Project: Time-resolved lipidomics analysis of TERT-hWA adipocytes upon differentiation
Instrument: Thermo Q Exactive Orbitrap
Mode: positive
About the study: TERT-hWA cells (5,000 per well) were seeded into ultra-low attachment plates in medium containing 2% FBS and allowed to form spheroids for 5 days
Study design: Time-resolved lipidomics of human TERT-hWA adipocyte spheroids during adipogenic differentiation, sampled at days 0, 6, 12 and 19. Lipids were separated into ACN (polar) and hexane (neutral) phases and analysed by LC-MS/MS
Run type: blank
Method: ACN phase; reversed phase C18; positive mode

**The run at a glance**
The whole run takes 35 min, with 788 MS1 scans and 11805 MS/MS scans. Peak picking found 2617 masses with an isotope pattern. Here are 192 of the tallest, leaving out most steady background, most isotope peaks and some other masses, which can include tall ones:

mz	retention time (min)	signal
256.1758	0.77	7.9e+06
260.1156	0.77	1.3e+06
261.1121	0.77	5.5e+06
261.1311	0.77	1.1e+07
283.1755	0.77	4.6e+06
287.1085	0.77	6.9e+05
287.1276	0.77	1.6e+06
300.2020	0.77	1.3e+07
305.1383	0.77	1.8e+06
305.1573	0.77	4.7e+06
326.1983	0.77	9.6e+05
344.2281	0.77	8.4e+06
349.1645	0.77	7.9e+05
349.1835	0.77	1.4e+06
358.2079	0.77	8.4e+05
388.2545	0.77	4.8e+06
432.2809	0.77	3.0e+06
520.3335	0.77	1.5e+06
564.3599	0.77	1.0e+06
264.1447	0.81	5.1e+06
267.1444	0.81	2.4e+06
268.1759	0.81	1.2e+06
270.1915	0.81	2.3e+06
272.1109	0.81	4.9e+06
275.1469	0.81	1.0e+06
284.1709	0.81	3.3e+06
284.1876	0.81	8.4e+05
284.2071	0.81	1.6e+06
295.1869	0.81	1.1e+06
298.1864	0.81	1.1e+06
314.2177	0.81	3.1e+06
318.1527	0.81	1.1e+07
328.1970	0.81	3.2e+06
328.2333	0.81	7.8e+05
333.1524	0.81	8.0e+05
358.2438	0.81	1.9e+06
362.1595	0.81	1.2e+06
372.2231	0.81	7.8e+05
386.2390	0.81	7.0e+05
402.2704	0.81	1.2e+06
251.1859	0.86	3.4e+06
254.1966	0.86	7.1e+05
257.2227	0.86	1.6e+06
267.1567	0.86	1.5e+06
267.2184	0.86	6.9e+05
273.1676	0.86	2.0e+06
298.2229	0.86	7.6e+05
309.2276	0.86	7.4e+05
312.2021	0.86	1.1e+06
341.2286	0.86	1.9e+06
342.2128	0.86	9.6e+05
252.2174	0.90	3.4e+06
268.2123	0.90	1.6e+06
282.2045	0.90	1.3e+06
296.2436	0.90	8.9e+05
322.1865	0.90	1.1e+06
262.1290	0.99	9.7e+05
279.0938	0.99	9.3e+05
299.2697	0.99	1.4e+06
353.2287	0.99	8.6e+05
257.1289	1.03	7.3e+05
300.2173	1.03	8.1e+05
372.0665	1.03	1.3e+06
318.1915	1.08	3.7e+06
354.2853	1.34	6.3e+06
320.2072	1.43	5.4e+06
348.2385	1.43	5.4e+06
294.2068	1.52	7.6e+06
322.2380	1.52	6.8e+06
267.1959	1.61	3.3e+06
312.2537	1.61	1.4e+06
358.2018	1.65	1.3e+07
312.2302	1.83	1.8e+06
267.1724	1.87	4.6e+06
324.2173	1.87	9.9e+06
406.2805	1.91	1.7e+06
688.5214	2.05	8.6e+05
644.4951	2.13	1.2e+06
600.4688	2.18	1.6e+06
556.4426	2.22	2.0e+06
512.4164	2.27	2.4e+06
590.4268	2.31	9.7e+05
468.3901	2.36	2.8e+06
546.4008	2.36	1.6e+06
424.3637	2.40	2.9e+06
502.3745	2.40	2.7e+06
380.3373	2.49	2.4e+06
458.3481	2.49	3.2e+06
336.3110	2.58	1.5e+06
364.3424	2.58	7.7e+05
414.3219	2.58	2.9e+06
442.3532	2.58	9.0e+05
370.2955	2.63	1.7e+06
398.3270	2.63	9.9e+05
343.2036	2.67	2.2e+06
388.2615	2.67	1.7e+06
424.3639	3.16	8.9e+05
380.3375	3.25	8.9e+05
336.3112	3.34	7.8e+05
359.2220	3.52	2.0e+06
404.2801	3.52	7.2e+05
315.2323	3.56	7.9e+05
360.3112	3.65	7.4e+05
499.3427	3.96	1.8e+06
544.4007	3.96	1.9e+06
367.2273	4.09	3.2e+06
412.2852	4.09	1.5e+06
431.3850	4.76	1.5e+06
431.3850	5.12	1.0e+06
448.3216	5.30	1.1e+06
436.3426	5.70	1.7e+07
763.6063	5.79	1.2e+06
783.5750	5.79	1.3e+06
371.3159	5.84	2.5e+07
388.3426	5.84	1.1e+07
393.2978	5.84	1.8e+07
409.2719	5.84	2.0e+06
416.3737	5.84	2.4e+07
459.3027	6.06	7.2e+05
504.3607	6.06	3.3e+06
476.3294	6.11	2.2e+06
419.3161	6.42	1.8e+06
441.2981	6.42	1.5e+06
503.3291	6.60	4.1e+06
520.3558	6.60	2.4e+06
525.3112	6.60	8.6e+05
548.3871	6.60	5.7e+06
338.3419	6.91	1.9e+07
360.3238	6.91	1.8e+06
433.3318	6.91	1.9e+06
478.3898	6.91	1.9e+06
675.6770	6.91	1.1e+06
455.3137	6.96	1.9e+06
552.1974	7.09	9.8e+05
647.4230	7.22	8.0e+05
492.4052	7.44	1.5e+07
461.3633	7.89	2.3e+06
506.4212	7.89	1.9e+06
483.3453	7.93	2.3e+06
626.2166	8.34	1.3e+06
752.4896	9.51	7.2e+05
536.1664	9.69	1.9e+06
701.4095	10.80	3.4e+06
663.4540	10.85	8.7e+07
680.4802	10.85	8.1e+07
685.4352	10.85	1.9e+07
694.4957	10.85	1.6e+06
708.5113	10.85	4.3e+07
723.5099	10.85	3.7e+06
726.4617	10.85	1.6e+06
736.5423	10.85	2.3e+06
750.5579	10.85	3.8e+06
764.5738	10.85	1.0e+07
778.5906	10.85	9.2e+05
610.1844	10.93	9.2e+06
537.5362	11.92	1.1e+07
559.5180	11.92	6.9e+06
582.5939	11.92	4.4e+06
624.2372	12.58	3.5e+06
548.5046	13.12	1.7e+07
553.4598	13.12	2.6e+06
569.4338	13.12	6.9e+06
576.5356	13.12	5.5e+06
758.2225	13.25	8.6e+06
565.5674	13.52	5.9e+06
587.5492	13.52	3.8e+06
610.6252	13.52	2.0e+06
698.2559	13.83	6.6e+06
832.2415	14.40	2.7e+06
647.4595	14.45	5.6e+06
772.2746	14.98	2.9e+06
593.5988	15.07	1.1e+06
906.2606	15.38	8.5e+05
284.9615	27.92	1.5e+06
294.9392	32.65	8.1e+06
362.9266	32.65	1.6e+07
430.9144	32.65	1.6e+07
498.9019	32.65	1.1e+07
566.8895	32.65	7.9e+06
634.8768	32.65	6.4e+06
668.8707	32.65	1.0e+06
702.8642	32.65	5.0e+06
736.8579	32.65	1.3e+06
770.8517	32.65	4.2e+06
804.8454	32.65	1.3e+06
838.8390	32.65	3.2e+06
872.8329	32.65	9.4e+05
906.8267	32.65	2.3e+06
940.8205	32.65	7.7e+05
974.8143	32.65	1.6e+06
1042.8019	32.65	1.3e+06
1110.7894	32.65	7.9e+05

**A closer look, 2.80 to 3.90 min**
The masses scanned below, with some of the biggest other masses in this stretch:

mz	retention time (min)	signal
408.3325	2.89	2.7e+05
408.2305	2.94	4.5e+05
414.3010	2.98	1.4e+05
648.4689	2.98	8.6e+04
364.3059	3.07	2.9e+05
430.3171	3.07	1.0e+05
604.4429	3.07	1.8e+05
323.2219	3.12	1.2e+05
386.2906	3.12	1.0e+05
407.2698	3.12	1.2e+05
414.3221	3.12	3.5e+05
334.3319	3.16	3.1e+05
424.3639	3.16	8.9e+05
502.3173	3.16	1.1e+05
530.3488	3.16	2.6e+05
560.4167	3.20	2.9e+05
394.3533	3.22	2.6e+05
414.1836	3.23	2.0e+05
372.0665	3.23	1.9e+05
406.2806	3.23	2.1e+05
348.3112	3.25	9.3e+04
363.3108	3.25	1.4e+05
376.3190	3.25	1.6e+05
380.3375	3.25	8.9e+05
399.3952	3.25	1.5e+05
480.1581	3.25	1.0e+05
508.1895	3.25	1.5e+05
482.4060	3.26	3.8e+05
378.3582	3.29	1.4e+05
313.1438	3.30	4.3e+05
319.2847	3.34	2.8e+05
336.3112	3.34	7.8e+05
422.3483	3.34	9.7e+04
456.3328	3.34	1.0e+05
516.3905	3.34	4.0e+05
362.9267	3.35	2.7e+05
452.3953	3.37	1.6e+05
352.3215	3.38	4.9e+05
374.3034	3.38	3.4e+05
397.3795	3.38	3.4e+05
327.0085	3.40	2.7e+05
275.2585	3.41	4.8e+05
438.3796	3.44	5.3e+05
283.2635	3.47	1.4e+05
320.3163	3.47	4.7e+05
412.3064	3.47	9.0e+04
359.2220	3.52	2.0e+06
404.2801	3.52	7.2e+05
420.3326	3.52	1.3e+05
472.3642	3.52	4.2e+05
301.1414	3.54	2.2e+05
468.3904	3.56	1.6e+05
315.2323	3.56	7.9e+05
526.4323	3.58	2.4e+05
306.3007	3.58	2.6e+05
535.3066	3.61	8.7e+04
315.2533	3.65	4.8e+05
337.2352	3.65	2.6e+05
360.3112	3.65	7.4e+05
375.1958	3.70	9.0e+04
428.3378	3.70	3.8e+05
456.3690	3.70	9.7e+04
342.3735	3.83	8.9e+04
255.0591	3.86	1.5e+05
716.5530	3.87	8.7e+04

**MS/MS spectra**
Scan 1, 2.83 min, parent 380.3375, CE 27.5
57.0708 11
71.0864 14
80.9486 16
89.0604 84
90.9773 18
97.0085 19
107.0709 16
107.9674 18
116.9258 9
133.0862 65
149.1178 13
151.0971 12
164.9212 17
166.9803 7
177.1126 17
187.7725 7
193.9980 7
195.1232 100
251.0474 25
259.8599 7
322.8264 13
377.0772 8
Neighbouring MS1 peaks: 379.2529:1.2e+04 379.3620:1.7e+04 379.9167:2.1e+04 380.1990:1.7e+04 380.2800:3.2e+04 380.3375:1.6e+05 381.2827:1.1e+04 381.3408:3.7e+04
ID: Peaks explained: 195.1232 C8H19O5+, 107.0709 C4H11O3+. [M+NH4]+ of C20H42O5; a weak lead is 3,6,9,12-Tetraoxatetracosan-1-ol, CCCCCCCCCCCCOCCOCCOCCOCCO or something close to it. Class: Organooxygen compounds.

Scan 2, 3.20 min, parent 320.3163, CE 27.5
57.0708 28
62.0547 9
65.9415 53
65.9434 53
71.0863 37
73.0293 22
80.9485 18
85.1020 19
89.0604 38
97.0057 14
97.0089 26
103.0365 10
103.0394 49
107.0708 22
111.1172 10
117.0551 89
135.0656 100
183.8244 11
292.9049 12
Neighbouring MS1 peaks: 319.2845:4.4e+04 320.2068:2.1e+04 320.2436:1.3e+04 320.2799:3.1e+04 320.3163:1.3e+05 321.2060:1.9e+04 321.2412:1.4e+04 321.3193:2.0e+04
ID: Ion formula probably C18H42NO3+. A better scan would help confirm this.

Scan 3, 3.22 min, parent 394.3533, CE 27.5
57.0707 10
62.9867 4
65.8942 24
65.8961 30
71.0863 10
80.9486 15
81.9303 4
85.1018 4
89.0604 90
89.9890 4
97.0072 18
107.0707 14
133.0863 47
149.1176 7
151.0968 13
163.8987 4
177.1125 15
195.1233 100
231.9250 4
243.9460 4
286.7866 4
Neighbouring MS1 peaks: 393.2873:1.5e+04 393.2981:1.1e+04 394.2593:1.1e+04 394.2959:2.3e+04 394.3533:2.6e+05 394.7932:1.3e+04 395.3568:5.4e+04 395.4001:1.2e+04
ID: Peaks explained: 195.1233 C8H19O5+, 151.0968 C6H15O4+, 107.0707 C4H11O3+. [M+NH4]+ of C21H44O5; a weak lead is 2-[2-[2-(2-tridecoxyethoxy)ethoxy]ethoxy]ethanol, CCCCCCCCCCCCCOCCOCCOCCOCCO or something close to it. Class: Organooxygen compounds.
Candidates for C21H44O5 [M+NH4]+, with the chance of each:
- 2-[2-[2-(2-tridecoxyethoxy)ethoxy]ethoxy]ethanol, CCCCCCCCCCCCCOCCOCCOCCOCCO 0.26
- CCCCCCCCCCCC(C)OCCOCCOCCOCCO (in silico) 0.04
- not listed 0.70

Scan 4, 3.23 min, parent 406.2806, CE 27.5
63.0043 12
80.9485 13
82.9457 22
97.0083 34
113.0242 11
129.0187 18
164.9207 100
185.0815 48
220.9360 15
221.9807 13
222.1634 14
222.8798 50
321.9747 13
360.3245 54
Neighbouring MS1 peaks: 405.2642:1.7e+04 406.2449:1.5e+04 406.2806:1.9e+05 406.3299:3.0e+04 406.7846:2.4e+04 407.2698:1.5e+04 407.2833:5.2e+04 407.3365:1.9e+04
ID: Ion formula probably C20H40NO7+. The call may need more than this one scan. Some main peaks are unassigned, so the spectrum may be mixed.

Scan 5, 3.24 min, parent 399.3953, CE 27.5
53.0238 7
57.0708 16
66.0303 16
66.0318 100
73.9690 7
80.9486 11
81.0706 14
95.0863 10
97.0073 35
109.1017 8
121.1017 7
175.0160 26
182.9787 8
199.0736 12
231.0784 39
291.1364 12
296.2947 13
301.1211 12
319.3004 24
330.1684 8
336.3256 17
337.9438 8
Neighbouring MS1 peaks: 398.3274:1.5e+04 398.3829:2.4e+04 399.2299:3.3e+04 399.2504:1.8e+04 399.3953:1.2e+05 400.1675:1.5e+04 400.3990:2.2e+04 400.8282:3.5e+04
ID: Low-mass fragments fit 121.1017 C9H13+, 109.1017 C8H13+.

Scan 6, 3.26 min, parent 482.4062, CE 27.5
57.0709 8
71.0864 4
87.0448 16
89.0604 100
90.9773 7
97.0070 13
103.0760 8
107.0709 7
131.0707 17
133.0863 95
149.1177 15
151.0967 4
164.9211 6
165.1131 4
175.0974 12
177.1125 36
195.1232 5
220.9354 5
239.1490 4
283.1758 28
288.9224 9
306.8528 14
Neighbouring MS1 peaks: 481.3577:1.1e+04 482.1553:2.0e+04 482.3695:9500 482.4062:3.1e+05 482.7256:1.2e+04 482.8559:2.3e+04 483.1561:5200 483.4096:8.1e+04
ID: Assigned ions: 283.1758 C12H27O7+, 131.0707 C6H11O3+, 87.0448 C4H7O2+. Ion C25H56NO7+, likely [M+NH4]+ of C25H52O7; structure open. Class: Organooxygen compounds.
Candidates for C25H52O7 [M+NH4]+, with the chance of each:
- CCCCCCCCCCCCCOCCOCCOCCOCCOCCOCCO 0.27
- CCCCCCCCCCCC(C)OCCOCCOCCOCCOCCOCCO (in silico) 0.08
- not listed 0.65

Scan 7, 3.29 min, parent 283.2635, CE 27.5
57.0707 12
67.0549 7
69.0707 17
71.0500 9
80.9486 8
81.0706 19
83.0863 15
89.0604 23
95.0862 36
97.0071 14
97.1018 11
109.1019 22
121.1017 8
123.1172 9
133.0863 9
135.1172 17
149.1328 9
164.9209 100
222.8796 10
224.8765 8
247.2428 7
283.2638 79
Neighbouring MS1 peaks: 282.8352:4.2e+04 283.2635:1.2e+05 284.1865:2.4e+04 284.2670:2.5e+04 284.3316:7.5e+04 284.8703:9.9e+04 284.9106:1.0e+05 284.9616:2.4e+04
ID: Peaks explained: 135.1172 C10H15+, 109.1019 C8H13+, 95.0862 C7H11+, 83.0863 C6H11+, 81.0706 C6H9+, 69.0707 C5H9+. Ion C18H35O2+, likely [M+H]+ of C18H34O2; structure open.

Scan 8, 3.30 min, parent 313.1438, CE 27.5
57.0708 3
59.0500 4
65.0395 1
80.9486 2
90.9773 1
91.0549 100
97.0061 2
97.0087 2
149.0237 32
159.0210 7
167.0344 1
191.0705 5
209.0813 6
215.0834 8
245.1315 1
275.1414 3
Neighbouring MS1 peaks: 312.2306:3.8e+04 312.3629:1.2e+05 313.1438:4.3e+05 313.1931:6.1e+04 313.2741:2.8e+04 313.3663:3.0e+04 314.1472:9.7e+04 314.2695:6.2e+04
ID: Assigned ions: 209.0813 C11H13O4+, 191.0705 C11H11O3+, 149.0237 C8H5O3+, 91.0549 C7H7+, 59.0500 C3H7O+. Likely Benzyl butyl phthalate, CCCCOC(=O)c1ccccc1C(=O)OCc1ccccc1 or a close isomer (C19H20O4, [M+H]+). Class: Benzene and substituted derivatives.

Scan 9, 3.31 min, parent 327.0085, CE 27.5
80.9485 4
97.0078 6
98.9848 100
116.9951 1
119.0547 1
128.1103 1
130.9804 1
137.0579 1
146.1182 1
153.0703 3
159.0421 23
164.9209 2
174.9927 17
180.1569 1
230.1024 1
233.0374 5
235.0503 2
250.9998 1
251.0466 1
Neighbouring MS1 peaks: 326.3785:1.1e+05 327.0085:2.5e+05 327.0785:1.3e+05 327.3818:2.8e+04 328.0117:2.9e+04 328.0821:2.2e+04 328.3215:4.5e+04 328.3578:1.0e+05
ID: Ion formula probably C9H19Cl3O4P+.

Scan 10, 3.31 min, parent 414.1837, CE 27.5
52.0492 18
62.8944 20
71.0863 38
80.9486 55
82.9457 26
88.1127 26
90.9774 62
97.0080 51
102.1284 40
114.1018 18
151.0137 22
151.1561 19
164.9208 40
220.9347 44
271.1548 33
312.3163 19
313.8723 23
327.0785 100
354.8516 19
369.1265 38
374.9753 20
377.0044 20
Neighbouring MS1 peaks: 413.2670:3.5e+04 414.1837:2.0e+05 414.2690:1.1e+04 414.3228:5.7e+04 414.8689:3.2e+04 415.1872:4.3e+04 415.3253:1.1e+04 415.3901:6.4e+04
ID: Precursor loses C2H7N to 369.1265. Low-mass fragments fit 102.1284 C6H16N+, 88.1127 C5H14N+.

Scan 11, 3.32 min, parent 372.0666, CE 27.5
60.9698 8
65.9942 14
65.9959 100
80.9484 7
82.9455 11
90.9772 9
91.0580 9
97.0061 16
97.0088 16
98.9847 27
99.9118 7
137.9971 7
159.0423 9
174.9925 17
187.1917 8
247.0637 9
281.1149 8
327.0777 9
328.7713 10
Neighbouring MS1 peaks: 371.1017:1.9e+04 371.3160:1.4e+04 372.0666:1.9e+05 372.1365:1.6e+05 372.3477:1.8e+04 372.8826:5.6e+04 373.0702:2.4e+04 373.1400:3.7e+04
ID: Likely inorganic or metal-containing ion. A better scan would help confirm this. The spectrum may be mixed.

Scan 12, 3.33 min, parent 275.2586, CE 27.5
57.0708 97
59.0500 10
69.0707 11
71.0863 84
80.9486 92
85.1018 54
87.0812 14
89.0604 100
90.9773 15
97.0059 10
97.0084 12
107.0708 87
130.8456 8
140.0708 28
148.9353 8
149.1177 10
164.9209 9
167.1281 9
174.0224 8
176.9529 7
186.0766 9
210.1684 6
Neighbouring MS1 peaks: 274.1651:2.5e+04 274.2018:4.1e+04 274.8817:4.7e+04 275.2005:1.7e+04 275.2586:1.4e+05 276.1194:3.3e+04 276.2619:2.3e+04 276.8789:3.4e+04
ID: Fragment formulas: 107.0708 C4H11O3+, 71.0863 C5H11+, 57.0708 C4H9+. [M+H]+ of C16H34O3; a weak lead is 2-(2-dodecoxyethoxy)ethanol, CCCCCCCCCCCCOCCOCCO or something close to it. Class: Organooxygen compounds.

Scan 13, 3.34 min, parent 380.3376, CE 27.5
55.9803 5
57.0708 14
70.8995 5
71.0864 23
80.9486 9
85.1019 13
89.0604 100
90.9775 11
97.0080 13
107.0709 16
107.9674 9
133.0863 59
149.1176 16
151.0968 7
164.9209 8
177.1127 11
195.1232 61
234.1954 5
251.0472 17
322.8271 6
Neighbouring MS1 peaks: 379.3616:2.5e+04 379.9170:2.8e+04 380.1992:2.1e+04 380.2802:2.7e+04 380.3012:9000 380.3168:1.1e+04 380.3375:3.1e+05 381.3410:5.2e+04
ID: Assigned ions: 195.1232 C8H19O5+, 149.1176 C7H17O3+, 107.0709 C4H11O3+, 71.0864 C5H11+. [M+NH4]+ of C20H42O5; a weak lead is 3,6,9,12-Tetraoxatetracosan-1-ol, CCCCCCCCCCCCOCCOCCOCCOCCO or something close to it. Class: Organooxygen compounds.

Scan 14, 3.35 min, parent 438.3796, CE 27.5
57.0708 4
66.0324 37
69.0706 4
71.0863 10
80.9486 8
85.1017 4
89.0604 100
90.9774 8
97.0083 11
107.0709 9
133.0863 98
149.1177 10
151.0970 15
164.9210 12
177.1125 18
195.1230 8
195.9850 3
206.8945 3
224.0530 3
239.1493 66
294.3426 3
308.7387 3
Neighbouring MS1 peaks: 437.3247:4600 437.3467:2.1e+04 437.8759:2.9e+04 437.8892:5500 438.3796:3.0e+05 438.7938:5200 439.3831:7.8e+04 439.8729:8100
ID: Assigned ions: 239.1493 C10H23O6+, 151.0970 C6H15O4+, 149.1177 C7H17O3+. Ion C23H52NO6+, likely [M+NH4]+ of C23H48O6; structure open. Class: Organooxygen compounds.
Candidates for C23H48O6 [M+NH4]+, with the chance of each:
- 2-[2-[2-[2-(2-tridecoxyethoxy)ethoxy]ethoxy]ethoxy]ethanol, CCCCCCCCCCCCCOCCOCCOCCOCCOCCO 0.13
- CCCCCCCCCCCC(C)OCCOCCOCCOCCOCCO (in silico) 0.08
- CCCCCCCC(CCCCC)OCCOCCOCCOCCOCCO 0.03
- not listed 0.76

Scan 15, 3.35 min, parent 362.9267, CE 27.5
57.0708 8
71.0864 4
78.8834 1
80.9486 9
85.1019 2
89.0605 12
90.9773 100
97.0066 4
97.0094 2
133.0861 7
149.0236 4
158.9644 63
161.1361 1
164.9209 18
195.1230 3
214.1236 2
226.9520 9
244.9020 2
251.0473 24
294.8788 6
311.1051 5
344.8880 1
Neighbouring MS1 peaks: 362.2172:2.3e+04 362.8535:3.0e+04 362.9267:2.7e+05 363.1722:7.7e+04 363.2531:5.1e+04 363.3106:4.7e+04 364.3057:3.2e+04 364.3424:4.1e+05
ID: Likely salt cluster ion.

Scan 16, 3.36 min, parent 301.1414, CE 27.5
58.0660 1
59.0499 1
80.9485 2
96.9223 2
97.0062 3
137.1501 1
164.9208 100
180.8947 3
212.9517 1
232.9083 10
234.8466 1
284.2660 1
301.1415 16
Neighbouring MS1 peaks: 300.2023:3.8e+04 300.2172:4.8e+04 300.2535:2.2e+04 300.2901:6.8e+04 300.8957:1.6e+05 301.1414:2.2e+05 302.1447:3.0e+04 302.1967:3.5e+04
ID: The ion is C16H22NaO4+. Another ion of the same compound would help confirm this. Some main peaks are unassigned, so the spectrum may be mixed. The spectrum may be mixed.

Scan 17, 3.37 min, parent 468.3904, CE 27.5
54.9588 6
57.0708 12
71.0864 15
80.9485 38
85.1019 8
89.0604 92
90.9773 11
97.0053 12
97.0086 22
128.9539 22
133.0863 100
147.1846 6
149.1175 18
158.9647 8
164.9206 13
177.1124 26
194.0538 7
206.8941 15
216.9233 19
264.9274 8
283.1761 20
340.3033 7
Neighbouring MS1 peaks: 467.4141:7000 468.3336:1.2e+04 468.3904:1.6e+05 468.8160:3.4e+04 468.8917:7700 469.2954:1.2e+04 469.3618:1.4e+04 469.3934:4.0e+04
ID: Assigned ions: 283.1761 C12H27O7+, 149.1175 C7H17O3+, 71.0864 C5H11+. Ion C24H54NO7+, likely [M+NH4]+ of C24H50O7; structure open. Class: Organooxygen compounds.
Candidates for C24H50O7 [M+NH4]+, with the chance of each:
- Hexaethylene glycol monododecyl ether, CCCCCCCCCCCCOCCOCCOCCOCCOCCOCCO 0.19
- not listed 0.81

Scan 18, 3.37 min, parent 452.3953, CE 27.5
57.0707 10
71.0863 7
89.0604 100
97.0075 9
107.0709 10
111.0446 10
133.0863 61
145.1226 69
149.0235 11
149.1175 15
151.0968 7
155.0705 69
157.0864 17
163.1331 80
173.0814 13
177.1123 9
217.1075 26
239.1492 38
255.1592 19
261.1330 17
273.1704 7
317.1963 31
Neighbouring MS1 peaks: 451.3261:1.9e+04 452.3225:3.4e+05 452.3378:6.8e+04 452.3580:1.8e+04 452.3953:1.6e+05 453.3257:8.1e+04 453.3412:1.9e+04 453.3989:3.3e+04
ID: Assigned product ions: 163.1331 C8H19O3+, 155.0705 C8H11O3+, 145.1226 C8H17O2+. Ion C24H54NO6+, likely [M+NH4]+ of C24H50O6; structure open. The spectrum may be mixed.
Candidates for C24H50O6 [M+NH4]+, with the chance of each:
- CCCCCCCCCCCCCCOCCOCCOCCOCCOCCO 0.19
- CCCCCCCCCCOCCOCCOCCOCCOCCOCCCC 0.09
- not listed 0.72

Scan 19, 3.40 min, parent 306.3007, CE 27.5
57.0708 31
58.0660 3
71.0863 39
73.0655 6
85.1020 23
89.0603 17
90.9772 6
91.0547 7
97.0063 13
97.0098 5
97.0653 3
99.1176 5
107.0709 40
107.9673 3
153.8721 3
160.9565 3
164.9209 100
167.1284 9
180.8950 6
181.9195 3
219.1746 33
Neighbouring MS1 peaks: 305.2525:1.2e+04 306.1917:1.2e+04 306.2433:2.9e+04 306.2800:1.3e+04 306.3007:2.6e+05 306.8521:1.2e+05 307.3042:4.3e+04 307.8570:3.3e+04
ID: Ion C17H40NO3+, likely [M+NH4]+ of C17H36O3; structure open.
Candidates for C17H36O3 [M+NH4]+, with the chance of each:
- 2-(2-tridecoxyethoxy)ethanol, CCCCCCCCCCCCCOCCOCCO 0.22
- 2-[2-(11-methyldodecoxy)ethoxy]ethanol, CC(C)CCCCCCCCCCOCCOCCO 0.04
- not listed 0.74

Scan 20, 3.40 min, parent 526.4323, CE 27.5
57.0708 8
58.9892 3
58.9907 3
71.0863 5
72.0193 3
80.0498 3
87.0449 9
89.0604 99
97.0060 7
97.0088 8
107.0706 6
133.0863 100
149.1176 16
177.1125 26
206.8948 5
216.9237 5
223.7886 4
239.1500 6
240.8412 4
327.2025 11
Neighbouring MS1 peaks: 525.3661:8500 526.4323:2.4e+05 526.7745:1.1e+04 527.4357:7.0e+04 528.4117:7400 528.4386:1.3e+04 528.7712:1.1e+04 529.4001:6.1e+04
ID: Assigned ions: 327.2025 C14H31O8+, 149.1176 C7H17O3+, 87.0449 C4H7O2+. Ion C27H60NO8+, likely [M+NH4]+ of C27H56O8; structure open. Class: Organooxygen compounds.
Candidates for C27H56O8 [M+NH4]+, with the chance of each:
- CCCCCCCCCCCCCOCCOCCOCCOCCOCCOCCOCCO 0.27
- CC(C)CCCCCCCCCCOCCOCCOCCOCCOCCOCCOCCO 0.07
- CCCCCCCCCCCC(C)OCCOCCOCCOCCOCCOCCOCCO (in silico) 0.04
- not listed 0.62

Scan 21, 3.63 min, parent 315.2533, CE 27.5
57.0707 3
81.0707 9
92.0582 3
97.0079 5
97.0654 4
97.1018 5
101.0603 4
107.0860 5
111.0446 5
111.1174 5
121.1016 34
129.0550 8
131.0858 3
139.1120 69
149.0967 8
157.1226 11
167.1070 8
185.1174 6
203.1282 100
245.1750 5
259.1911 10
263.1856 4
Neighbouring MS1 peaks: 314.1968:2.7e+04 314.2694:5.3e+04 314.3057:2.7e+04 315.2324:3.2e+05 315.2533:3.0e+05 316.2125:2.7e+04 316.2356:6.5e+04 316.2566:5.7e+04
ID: Fragments: 203.1282 C10H19O4+, 157.1226 C9H17O2+, 139.1120 C9H15O+, 121.1016 C9H13+. [M+H]+, C18H34O4, CCCCOC(=O)CCCCCCCCC(=O)OCCCC, Dibutyl sebacate [level 2]

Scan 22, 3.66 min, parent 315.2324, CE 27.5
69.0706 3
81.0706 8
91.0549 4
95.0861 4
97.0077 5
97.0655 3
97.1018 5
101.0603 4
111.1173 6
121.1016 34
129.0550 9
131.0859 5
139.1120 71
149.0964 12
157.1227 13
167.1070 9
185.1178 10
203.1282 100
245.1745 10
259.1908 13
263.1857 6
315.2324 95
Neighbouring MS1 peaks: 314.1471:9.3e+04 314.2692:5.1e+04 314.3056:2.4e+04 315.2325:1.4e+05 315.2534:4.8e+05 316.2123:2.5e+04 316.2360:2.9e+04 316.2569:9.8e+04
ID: The ion is C21H31O2+. A better scan would help confirm this. The spectrum may be mixed.
Candidates for C21H30O2 [M+H]+, with the chance of each:
- delta9-Tetrahydrocannabinol, CCCCCc1cc(O)c2c(c1)OC(C)(C)C1CCC(C)=CC21 0.27
- not listed 0.73

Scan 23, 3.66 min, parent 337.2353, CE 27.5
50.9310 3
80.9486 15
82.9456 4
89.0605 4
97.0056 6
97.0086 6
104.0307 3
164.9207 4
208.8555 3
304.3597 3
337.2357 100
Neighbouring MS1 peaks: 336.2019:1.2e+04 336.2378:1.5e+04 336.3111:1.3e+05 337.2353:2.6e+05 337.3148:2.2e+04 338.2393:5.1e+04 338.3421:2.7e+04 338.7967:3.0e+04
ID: Appears at about the same time as scan 21, and the two masses fit one molecule, C18H34O4, as [M+H]+ there and [M+Na]+ here. The ion is then C18H34NaO4+.

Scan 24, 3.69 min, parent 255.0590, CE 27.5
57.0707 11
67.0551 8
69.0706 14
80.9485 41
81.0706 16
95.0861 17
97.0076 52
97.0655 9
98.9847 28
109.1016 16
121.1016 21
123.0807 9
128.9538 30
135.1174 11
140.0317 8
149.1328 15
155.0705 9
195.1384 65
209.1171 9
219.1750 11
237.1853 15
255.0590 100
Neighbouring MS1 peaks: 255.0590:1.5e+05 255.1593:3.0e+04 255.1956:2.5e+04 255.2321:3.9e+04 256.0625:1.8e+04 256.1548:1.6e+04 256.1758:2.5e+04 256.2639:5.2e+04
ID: Unassigned.

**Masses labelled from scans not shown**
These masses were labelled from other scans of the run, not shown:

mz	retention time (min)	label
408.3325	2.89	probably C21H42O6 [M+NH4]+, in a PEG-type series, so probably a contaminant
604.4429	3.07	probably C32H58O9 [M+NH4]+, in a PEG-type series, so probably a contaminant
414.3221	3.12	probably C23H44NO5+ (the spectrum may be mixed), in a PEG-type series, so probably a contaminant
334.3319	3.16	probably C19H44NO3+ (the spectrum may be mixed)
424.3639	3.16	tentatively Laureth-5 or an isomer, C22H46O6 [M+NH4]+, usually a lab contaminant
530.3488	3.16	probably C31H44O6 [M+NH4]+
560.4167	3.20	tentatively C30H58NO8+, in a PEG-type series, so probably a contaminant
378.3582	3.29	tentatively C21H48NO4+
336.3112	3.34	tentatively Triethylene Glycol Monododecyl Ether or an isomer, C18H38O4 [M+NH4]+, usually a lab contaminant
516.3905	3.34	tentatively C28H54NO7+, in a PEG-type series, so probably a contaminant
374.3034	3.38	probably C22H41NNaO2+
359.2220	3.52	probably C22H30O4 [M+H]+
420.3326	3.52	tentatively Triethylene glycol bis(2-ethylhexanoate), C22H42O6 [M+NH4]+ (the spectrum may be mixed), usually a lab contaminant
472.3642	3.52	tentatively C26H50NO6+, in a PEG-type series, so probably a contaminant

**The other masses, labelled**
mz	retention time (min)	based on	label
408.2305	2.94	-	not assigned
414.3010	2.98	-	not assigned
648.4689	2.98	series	likely an ethoxylated polymer, one of a series 44.026 Da apart in neutral mass
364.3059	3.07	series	likely an ethoxylated polymer, one of a series 44.026 Da apart in neutral mass
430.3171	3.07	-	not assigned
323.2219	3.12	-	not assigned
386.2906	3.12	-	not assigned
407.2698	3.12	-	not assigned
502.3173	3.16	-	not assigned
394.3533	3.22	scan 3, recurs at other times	tentatively 2-[2-[2-(2-tridecoxyethoxy)ethoxy]ethoxy]ethanol or an isomer, C21H44O5 [M+NH4]+, usually a lab contaminant (perhaps background, or a peak's tail)
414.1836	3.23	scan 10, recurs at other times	not assigned (perhaps background, or a peak's tail)
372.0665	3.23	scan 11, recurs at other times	probably an inorganic or metal-containing ion (perhaps background, or a peak's tail)
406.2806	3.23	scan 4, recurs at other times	tentatively C20H40NO7+ (the spectrum may be mixed) (perhaps background, or a peak's tail)
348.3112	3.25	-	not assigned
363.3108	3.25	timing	probably [M+H]+ of the molecule that gives 380.3375 (tentatively 3,6,9,12-Tetraoxatetracosan-1-ol or an isomer), usually a lab contaminant
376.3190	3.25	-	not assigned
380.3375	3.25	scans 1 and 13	tentatively 3,6,9,12-Tetraoxatetracosan-1-ol or an isomer, C20H42O5 [M+NH4]+, usually a lab contaminant
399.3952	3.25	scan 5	not assigned
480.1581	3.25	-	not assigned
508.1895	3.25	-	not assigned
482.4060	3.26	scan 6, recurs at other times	probably C25H52O7 [M+NH4]+ (perhaps background, or a peak's tail)
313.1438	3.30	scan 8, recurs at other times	likely Benzyl butyl phthalate or an isomer, C19H20O4 [M+H]+, usually a lab contaminant (perhaps background, or a peak's tail)
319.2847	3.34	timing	probably [M+H]+ of the molecule that gives 336.3112 (tentatively Triethylene Glycol Monododecyl Ether or an isomer), usually a lab contaminant
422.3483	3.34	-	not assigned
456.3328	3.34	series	likely an ethoxylated polymer, one of a series 44.026 Da apart in neutral mass
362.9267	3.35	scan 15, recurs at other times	probably a salt cluster ion (perhaps background, or a peak's tail)
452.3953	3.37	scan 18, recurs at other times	probably C24H50O6 [M+NH4]+ (the spectrum may be mixed) (perhaps background, or a peak's tail)
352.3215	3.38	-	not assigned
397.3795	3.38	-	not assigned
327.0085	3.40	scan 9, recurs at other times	tentatively C9H19Cl3O4P+ (perhaps background, or a peak's tail)
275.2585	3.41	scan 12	tentatively 2-(2-dodecoxyethoxy)ethanol or an isomer, C16H34O3 [M+H]+, usually a lab contaminant
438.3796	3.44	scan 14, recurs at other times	probably C23H48O6 [M+NH4]+ (perhaps background, or a peak's tail)
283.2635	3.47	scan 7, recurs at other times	probably C18H34O2 [M+H]+ (perhaps background, or a peak's tail)
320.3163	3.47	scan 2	tentatively C18H42NO3+
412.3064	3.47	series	likely an ethoxylated polymer, one of a series 44.026 Da apart in neutral mass
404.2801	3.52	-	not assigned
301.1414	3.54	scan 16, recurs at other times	probably C16H22NaO4+ (the spectrum may be mixed) (perhaps background, or a peak's tail)
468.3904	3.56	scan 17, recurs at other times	probably C24H50O7 [M+NH4]+ (perhaps background, or a peak's tail)
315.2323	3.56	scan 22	probably C21H31O2+ (the spectrum may be mixed)
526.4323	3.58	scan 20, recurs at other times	probably C27H56O8 [M+NH4]+ (perhaps background, or a peak's tail)
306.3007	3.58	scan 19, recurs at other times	probably C17H36O3 [M+NH4]+ (perhaps background, or a peak's tail)
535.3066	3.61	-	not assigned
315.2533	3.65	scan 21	putatively Dibutyl sebacate, C18H34O4 [M+H]+, usually a lab contaminant
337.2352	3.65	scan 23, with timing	probably [M+Na]+ of the molecule that gives 315.2533 (putatively Dibutyl sebacate), usually a lab contaminant
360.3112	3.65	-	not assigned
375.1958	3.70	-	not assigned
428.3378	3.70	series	likely an ethoxylated polymer, one of a series 44.026 Da apart in neutral mass
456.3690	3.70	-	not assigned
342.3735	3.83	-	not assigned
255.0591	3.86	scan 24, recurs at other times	not assigned (perhaps background, or a peak's tail)
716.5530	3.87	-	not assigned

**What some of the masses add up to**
- At 3.25 min, 2 masses probably come from one molecule, tentatively 3,6,9,12-Tetraoxatetracosan-1-ol or an isomer (C20H42O5), usually a lab contaminant: 380.3375 [M+NH4]+ and 363.3108 [M+H]+.
- At 3.34 min, 2 masses probably come from one molecule, tentatively Triethylene Glycol Monododecyl Ether or an isomer (C18H38O4), usually a lab contaminant: 336.3112 [M+NH4]+ and 319.2847 [M+H]+.
- At 3.65 min, 2 masses probably come from one molecule, putatively Dibutyl sebacate (C18H34O4), usually a lab contaminant: 315.2533 [M+H]+ and 337.2352 [M+Na]+.